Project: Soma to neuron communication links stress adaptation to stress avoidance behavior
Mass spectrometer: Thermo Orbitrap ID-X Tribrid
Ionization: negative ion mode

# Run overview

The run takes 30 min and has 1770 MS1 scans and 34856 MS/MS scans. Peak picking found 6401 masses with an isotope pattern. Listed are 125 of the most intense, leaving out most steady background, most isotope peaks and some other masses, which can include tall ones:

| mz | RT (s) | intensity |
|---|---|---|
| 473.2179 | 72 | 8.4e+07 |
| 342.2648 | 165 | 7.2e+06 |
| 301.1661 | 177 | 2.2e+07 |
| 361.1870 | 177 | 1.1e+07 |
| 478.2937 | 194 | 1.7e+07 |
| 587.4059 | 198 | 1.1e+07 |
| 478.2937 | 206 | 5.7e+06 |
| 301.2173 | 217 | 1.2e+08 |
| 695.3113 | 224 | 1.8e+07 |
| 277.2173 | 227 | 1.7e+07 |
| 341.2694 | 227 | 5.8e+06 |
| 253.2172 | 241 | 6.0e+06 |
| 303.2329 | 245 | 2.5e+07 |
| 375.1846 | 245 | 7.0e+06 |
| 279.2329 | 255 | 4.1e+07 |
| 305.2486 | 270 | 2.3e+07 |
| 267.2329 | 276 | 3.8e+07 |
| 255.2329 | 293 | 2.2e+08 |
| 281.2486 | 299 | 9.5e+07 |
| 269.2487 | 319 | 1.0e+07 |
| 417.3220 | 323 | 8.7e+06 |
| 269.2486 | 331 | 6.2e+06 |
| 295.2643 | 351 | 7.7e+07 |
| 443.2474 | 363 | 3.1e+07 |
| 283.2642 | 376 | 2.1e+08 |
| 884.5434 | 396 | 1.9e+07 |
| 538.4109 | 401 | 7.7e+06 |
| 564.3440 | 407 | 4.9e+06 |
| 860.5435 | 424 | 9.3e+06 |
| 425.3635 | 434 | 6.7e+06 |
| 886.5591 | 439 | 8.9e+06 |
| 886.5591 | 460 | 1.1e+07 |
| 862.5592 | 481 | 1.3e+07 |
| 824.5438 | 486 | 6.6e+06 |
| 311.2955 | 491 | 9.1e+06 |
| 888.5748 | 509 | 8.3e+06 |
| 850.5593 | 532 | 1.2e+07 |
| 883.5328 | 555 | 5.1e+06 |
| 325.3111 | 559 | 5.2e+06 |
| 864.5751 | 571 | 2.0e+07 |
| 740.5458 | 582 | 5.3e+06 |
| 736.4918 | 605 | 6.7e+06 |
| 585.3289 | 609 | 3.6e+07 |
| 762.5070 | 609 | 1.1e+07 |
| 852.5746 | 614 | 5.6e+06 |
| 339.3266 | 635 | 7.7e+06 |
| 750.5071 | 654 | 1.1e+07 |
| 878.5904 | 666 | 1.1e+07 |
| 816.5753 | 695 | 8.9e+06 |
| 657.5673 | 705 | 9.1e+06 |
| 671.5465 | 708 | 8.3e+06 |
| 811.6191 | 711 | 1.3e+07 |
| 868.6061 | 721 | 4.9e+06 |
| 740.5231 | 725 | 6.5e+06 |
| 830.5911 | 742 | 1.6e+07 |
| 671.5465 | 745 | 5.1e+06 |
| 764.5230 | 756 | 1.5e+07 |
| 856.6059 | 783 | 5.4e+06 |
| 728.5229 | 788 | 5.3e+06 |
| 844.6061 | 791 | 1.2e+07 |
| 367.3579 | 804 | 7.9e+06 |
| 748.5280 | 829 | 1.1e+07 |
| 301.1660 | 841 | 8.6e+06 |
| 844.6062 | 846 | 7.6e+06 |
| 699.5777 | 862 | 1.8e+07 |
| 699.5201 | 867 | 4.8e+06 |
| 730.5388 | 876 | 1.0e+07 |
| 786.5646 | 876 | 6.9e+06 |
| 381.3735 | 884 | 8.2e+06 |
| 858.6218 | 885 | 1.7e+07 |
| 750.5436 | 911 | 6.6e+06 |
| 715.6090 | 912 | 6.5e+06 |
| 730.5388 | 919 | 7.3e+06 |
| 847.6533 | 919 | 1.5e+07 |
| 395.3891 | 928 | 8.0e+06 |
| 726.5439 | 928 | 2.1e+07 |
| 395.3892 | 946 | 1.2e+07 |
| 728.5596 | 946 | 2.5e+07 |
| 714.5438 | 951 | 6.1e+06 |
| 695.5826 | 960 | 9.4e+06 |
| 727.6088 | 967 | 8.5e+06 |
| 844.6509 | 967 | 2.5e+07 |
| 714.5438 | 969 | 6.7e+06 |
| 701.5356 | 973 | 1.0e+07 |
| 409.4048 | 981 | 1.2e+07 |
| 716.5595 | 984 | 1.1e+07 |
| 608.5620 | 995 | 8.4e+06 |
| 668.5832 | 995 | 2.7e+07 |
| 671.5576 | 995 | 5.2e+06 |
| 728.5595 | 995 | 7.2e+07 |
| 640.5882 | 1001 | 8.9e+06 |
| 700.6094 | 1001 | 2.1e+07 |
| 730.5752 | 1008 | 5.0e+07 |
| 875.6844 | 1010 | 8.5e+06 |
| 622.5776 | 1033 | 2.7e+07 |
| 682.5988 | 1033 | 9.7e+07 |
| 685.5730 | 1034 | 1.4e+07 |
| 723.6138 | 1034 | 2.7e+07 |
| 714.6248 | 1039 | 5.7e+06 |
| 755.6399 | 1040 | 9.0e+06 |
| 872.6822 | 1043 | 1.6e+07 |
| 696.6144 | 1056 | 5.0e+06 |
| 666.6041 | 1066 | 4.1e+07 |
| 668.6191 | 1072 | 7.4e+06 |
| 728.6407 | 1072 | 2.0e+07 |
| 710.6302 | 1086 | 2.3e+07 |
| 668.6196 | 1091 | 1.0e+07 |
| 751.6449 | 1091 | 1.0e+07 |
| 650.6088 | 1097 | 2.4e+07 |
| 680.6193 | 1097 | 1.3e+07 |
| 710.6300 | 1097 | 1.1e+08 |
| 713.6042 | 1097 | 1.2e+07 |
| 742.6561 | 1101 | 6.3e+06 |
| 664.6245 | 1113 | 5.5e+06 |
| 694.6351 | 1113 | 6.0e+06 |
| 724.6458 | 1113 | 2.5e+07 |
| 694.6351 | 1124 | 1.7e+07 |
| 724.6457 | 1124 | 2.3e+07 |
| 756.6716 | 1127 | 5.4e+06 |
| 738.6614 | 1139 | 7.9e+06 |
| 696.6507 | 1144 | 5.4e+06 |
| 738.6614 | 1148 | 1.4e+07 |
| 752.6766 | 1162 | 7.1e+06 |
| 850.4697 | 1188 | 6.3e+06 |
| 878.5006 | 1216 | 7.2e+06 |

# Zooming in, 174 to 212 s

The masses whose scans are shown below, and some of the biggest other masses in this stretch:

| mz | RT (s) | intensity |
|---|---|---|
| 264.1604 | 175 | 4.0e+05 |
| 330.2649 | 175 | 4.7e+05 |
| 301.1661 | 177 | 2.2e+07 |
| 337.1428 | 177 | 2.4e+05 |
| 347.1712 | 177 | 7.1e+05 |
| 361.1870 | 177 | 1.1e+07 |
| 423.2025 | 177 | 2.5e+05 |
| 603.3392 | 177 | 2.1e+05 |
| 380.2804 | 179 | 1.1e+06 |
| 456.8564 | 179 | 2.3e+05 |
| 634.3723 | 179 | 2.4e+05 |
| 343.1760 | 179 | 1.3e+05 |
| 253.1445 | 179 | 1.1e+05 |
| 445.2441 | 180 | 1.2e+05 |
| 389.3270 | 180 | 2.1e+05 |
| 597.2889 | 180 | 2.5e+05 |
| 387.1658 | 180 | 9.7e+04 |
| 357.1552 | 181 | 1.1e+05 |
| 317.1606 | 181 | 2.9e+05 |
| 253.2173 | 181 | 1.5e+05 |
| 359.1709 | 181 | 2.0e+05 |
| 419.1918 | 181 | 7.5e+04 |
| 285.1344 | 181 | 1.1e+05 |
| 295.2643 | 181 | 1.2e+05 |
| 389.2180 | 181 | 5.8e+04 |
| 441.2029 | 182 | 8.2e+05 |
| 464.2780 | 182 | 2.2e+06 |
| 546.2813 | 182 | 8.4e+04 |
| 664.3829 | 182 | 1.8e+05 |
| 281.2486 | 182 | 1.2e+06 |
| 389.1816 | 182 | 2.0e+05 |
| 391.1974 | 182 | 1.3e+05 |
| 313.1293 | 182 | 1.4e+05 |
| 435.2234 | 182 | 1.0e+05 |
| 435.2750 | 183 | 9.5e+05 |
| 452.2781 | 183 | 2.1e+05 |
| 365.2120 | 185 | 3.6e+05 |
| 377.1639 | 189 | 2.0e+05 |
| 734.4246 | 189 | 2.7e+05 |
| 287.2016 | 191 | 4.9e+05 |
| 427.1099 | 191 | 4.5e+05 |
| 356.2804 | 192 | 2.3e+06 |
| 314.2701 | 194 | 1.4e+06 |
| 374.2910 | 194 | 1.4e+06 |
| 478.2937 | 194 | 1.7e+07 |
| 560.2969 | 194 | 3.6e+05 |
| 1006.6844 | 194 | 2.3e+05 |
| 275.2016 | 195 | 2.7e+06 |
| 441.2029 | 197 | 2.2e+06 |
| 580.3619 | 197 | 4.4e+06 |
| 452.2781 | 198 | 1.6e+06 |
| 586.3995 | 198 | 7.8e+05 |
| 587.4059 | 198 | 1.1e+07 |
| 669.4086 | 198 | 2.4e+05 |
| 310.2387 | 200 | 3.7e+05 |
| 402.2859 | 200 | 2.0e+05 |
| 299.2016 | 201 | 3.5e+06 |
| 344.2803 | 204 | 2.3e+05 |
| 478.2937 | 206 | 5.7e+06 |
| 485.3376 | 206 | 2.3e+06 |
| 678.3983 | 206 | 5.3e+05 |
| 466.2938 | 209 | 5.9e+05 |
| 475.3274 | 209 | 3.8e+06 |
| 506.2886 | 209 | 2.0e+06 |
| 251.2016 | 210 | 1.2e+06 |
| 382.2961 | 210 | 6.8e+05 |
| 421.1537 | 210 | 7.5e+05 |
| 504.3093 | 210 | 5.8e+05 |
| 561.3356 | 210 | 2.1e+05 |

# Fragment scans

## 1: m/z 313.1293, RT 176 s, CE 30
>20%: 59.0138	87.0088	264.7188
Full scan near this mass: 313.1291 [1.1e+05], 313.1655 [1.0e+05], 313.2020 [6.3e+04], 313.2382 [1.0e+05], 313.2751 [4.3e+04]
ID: Tentative composition C15H21O7-. Estimated probability 0.64. The spectrum may be mixed.
Peaks: 87.0088 = C3H3O3-; 59.0138 = C2H3O2-

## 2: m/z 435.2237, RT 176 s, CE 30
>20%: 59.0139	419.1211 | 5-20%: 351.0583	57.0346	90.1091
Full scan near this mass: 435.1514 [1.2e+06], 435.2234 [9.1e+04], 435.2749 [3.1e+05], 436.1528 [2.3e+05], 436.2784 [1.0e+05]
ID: Tentative composition C20H35O10-. A better scan would help confirm this. Estimated probability 0.83. The spectrum may be mixed.
Peaks: 59.0139 = C2H3O2-; 57.0346 = C3H5O-

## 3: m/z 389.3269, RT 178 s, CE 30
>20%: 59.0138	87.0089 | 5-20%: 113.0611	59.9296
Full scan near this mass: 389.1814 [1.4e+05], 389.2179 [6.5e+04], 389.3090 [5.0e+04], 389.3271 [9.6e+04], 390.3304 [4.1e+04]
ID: Ion formula C22H45O5-; adduct and structure open. A better scan would help confirm this. Estimated probability 0.93. The spectrum may be mixed.
Peaks: 113.0611 = C6H9O2-; 87.0089 = C3H3O3-; 59.0138 = C2H3O2-

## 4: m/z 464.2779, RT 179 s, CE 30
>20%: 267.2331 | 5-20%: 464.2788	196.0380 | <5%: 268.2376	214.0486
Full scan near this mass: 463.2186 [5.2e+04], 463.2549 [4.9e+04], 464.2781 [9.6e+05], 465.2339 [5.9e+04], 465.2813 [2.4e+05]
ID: Lipid: LPE 17:1 (C22H44NO7P, [M-H]-). Double-bond position and branching are not determined.
Peaks: 464.2788 = C22H43NO7P- (precursor); 267.2331 = C17H31O2-; 196.0380 = C5H11NO5P-

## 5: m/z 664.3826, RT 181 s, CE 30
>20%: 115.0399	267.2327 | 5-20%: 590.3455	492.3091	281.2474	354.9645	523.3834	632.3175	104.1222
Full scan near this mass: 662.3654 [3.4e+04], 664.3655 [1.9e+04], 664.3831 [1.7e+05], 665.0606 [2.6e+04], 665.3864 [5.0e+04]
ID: Likely the lipid PC 22:2;O (C30H56NO9P, [M+CH3COO]-). Estimated probability 0.72.
Peaks: 590.3455 = C29H53NO9P-; 492.3091 = C24H47NO7P-; 267.2327 = C17H31O2-; 115.0399 = C5H7O3-

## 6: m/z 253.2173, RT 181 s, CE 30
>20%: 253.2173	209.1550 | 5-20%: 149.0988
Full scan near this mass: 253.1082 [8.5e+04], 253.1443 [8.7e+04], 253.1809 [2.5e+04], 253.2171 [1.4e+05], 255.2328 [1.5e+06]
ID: Ion formula C16H29O2-; adduct and structure open. A better scan would help confirm this. Estimated probability 0.98. The spectrum may be mixed.
Peaks: 253.2173 = C16H29O2- (precursor); 209.1550 = C13H21O2-

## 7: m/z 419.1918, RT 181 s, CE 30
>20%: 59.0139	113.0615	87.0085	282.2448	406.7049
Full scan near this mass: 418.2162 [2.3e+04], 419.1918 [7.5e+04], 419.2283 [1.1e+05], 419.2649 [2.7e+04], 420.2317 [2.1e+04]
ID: Tentative composition C19H31O10-. Estimated probability 0.66. The spectrum may be mixed.
Peaks: 113.0615 = C6H9O2-; 87.0085 = C3H3O3-; 59.0139 = C2H3O2-

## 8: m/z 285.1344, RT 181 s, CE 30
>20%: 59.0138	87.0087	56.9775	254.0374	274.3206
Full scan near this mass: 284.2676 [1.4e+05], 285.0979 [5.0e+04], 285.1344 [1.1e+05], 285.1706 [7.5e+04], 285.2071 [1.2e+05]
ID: Tentative composition C14H21O6-. Estimated probability 0.64. The spectrum may be mixed.
Peaks: 87.0087 = C3H3O3-; 59.0138 = C2H3O2-

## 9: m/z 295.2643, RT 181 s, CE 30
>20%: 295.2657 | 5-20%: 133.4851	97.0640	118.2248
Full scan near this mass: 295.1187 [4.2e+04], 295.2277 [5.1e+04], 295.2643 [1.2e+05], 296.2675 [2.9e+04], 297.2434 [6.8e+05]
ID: Ion formula C19H35O2-; adduct and structure open. A better scan would help confirm this. The spectrum may be mixed.

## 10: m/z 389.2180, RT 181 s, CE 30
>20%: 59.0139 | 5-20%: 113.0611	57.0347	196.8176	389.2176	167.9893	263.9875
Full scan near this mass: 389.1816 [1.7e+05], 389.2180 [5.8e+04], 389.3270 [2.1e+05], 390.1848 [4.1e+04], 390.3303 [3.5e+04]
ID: Ion formula C19H33O8-; adduct and structure open. Estimated probability 0.98.
Peaks: 389.2176 = C19H33O8- (precursor); 113.0611 = C6H9O2-; 59.0139 = C2H3O2-; 57.0347 = C3H5O-

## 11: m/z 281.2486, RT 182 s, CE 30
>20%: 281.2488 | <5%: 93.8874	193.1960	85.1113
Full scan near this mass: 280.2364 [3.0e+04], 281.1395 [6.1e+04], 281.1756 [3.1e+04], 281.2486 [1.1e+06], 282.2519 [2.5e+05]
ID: Tentative composition C18H33O2-. A better scan would help confirm this.

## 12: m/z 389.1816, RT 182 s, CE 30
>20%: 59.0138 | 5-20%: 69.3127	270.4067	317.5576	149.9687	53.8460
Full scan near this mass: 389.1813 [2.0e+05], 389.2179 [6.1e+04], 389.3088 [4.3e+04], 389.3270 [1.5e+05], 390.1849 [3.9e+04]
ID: Ion formula C18H29O9-; adduct and structure open. A better scan would help confirm this. Estimated probability 0.98. The spectrum may be mixed.
Peaks: 59.0138 = C2H3O2-

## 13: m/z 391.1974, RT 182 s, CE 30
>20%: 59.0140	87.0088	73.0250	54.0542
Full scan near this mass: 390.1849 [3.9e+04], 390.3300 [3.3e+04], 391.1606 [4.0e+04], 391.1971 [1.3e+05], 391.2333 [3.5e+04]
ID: Tentative composition C18H31O9-. Estimated probability 0.90.
Peaks: 87.0088 = C3H3O3-; 59.0140 = C2H3O2-

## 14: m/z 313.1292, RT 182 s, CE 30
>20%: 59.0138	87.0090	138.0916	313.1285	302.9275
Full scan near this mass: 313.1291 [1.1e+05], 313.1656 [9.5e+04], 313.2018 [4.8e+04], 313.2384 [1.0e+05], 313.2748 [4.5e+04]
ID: Tentative composition C15H21O7-. A better scan would help confirm this. Estimated probability 0.82. The spectrum may be mixed.
Peaks: 313.1285 = C15H21O7- (precursor); 87.0090 = C3H3O3-; 59.0138 = C2H3O2-

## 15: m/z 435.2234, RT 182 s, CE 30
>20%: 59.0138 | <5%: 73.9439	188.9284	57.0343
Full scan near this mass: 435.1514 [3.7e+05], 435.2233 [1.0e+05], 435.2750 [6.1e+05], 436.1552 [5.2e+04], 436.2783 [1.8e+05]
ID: Tentative composition C20H35O10-. A better scan would help confirm this. Estimated probability 0.83. The spectrum may be mixed.
Peaks: 59.0138 = C2H3O2-

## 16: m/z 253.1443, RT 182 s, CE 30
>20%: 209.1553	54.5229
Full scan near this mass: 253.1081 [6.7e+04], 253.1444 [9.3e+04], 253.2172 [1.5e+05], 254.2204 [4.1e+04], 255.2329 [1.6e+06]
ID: Ion C14H21O4-, likely [M-H]- of C14H22O4; structure open. A better scan would help confirm this. Estimated probability 0.81. The spectrum may be mixed.
Structure candidates for C14H22O4 [M-H]-, most likely first: C=C1C(=O)OC(CCCCCCCC)C1C(=O)O 0.23; 4-methyl-2-octyl-5-oxo-2H-furan-3-carboxylic acid, CCCCCCCCC1OC(=O)C(C)=C1C(=O)O 0.03; something else 0.74
Peaks: 209.1553 = C13H21O2-

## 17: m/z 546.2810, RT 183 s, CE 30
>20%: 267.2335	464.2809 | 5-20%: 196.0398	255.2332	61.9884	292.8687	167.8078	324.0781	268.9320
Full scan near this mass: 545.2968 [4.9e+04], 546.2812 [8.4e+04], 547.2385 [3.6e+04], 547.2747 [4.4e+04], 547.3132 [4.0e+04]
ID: Elutes with scan 4, and together they fit one molecule, C22H44NO7P, as [M-H]- there and [M-H+CH3COONa]- here. That would make the ion C24H46NNaO9P-.
Peaks: 267.2335 = C17H31O2-; 255.2332 = C16H31O2-

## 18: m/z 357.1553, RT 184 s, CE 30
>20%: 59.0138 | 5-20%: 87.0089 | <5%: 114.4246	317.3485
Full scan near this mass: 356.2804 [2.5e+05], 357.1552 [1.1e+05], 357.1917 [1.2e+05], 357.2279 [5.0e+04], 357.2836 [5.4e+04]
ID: Ion formula C17H25O8-; adduct and structure open. Estimated probability 0.90. The spectrum may be mixed.
Peaks: 87.0089 = C3H3O3-; 59.0138 = C2H3O2-

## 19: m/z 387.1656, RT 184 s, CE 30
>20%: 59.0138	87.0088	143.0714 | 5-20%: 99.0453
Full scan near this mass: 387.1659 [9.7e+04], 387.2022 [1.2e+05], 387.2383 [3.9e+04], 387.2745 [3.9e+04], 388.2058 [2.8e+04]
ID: Ion formula C18H27O9-; adduct and structure open. Estimated probability 0.99.
Peaks: 143.0714 = C7H11O3-; 99.0453 = C5H7O2-; 87.0088 = C3H3O3-; 59.0138 = C2H3O2-

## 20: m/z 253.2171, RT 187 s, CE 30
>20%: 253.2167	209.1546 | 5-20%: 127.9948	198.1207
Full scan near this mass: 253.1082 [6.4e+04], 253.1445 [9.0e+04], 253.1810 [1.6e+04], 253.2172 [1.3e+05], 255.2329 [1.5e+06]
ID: Ion formula C16H29O2-; adduct and structure open. Possibly formed in the source. Estimated probability 1.00.
Peaks: 253.2167 = C16H29O2- (precursor); 209.1546 = C13H21O2-

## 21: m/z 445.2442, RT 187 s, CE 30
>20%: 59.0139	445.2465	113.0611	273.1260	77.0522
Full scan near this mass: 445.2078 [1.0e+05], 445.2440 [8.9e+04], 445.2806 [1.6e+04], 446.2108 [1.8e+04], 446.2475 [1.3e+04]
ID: Tentative composition C22H37O9-. A better scan would help confirm this. Estimated probability 0.74. The spectrum may be mixed.
Peaks: 445.2465 = C22H37O9- (precursor); 113.0611 = C6H9O2-; 59.0139 = C2H3O2-

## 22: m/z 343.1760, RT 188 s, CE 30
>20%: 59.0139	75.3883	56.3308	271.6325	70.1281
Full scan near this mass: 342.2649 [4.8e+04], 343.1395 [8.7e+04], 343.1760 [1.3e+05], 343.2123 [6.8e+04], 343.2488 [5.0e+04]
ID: Ion formula C17H27O7-; adduct and structure open. A better scan would help confirm this. The spectrum may be mixed.

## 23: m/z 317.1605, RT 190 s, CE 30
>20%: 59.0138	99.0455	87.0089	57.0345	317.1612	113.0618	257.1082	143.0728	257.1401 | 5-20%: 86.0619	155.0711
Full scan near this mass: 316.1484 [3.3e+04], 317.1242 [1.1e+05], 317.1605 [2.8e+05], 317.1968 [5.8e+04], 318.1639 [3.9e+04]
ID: Ion formula C15H25O7-; adduct and structure open. Estimated probability 0.92.
Peaks: 317.1612 = C15H25O7- (precursor); 257.1401 = C13H21O5-; 155.0711 = C8H11O3-; 113.0618 = C6H9O2-; 99.0455 = C5H7O2-; 87.0089 = C3H3O3-; 59.0138 = C2H3O2-; 57.0345 = C3H5O-

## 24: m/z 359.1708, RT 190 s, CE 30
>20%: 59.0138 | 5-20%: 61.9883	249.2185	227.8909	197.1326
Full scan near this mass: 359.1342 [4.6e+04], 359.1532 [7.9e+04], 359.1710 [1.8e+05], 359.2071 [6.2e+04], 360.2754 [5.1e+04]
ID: Tentative composition C17H27O8-. Estimated probability 0.74. The spectrum may be mixed.
Peaks: 197.1326 = C15H17-; 59.0138 = C2H3O2-

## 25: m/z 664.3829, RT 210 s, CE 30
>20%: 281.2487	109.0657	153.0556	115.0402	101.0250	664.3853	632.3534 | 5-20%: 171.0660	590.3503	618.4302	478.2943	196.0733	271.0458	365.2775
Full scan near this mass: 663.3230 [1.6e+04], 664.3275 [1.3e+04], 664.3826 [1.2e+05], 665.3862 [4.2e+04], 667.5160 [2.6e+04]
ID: A weak lead: PC 24:2;O3, C32H60NO11P, [M-H]-. Estimated probability 0.72.
Peaks: 664.3853 = C32H59NO11P- (precursor); 478.2943 = C23H45NO7P-; 281.2487 = C18H33O2-; 271.0458 = C11H11O8-; 196.0733 = C10H12O4-•; 171.0660 = C8H11O4-; 153.0556 = C8H9O3-; 115.0402 = C5H7O3-; 109.0657 = C7H9O-; 101.0250 = C4H5O3-

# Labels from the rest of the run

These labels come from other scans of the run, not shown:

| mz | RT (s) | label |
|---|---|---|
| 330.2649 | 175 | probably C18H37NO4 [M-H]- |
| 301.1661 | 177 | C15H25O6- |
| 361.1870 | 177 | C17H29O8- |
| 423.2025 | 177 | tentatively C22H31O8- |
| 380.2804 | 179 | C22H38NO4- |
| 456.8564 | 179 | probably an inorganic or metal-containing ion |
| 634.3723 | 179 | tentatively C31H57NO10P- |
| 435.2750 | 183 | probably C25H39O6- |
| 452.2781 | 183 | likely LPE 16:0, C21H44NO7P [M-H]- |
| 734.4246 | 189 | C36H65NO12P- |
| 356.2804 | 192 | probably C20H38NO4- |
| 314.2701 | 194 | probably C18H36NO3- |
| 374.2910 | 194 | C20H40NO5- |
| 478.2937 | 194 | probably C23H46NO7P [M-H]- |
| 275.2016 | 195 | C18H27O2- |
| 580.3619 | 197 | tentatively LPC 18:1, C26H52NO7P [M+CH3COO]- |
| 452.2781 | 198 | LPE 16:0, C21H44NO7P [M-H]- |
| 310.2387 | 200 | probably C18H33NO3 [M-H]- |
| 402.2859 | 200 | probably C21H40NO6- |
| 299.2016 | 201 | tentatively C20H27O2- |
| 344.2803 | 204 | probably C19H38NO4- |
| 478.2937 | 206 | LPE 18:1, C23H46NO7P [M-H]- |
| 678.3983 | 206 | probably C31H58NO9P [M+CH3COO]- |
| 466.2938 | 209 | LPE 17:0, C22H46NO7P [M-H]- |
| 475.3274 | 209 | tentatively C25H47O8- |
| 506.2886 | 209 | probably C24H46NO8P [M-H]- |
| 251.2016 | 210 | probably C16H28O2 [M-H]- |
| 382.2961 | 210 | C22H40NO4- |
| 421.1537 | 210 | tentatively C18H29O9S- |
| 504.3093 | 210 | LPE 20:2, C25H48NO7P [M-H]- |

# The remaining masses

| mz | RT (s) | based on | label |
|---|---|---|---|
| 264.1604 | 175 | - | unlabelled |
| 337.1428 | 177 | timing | probably [M+Cl]- of the molecule that gives 301.1661 (C15H26O6) |
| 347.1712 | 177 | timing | probably [M+HCOO]- of the molecule that gives 301.1661 (C15H26O6) |
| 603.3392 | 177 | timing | probably [2M-H]- of the molecule that gives 301.1661 (C15H26O6) |
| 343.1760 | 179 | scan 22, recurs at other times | probably C17H27O7- (the spectrum may be mixed) (perhaps background, or a peak's tail) |
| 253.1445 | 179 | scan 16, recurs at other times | probably C14H22O4 [M-H]- (the spectrum may be mixed) (perhaps background, or a peak's tail) |
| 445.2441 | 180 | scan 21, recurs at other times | tentatively C22H37O9- (the spectrum may be mixed) (perhaps background, or a peak's tail) |
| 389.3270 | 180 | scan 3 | probably C22H45O5- (the spectrum may be mixed) |
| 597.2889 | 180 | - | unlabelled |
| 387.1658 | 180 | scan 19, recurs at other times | C18H27O9- (perhaps background, or a peak's tail) |
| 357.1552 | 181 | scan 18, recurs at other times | C17H25O8- (the spectrum may be mixed) (perhaps background, or a peak's tail) |
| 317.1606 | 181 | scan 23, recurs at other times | C15H25O7- (perhaps background, or a peak's tail) |
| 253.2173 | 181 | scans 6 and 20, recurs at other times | probably C16H29O2- (the spectrum may be mixed) (perhaps background, or a peak's tail) |
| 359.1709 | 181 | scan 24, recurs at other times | tentatively C17H27O8- (the spectrum may be mixed) (perhaps background, or a peak's tail) |
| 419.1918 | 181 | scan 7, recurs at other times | tentatively C19H31O10- (the spectrum may be mixed) (perhaps background, or a peak's tail) |
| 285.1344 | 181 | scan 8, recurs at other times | tentatively C14H21O6- (the spectrum may be mixed) (perhaps background, or a peak's tail) |
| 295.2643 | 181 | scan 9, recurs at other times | probably C19H35O2- (the spectrum may be mixed) (perhaps background, or a peak's tail) |
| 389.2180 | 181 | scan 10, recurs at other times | C19H33O8- (perhaps background, or a peak's tail) |
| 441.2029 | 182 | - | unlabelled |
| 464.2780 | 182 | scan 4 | LPE 17:1, C22H44NO7P [M-H]- |
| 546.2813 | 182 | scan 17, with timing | probably [M-H+CH3COONa]- of the molecule that gives 464.2780 (LPE 17:1) |
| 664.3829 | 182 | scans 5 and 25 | likely PC 22:2;O, C30H56NO9P [M+CH3COO]- |
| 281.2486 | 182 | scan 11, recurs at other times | tentatively C18H33O2- (perhaps background, or a peak's tail) |
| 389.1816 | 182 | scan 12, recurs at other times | probably C18H29O9- (the spectrum may be mixed) (perhaps background, or a peak's tail) |
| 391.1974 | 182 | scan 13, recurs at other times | tentatively C18H31O9- (perhaps background, or a peak's tail) |
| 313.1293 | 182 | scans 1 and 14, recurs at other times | tentatively C15H21O7- (the spectrum may be mixed) (perhaps background, or a peak's tail) |
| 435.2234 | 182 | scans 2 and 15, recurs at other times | tentatively C20H35O10- (the spectrum may be mixed) (perhaps background, or a peak's tail) |
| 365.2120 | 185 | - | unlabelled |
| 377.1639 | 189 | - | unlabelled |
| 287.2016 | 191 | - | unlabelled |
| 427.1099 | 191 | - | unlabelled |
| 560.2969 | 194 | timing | probably [M-H+CH3COONa]- of the molecule that gives 478.2937 (C23H46NO7P) |
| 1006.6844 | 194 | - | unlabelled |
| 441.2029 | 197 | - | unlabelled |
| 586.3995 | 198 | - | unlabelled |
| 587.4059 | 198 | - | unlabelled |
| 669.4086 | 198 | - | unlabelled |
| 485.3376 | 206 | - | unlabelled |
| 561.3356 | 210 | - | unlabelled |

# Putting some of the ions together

- At 177 s, 4 masses probably come from one molecule, C15H26O6: 301.1661 [M-H]-, 347.1712 [M+HCOO]-, 337.1428 [M+Cl]- and 603.3392 [2M-H]-.
- At 182 s, 2 masses probably come from one molecule, LPE 17:1 (C22H44NO7P): 464.2780 [M-H]- and 546.2813 [M-H+CH3COONa]-.
- At 194 s, 2 masses probably come from one molecule, C23H46NO7P: 478.2937 [M-H]- and 560.2969 [M-H+CH3COONa]-.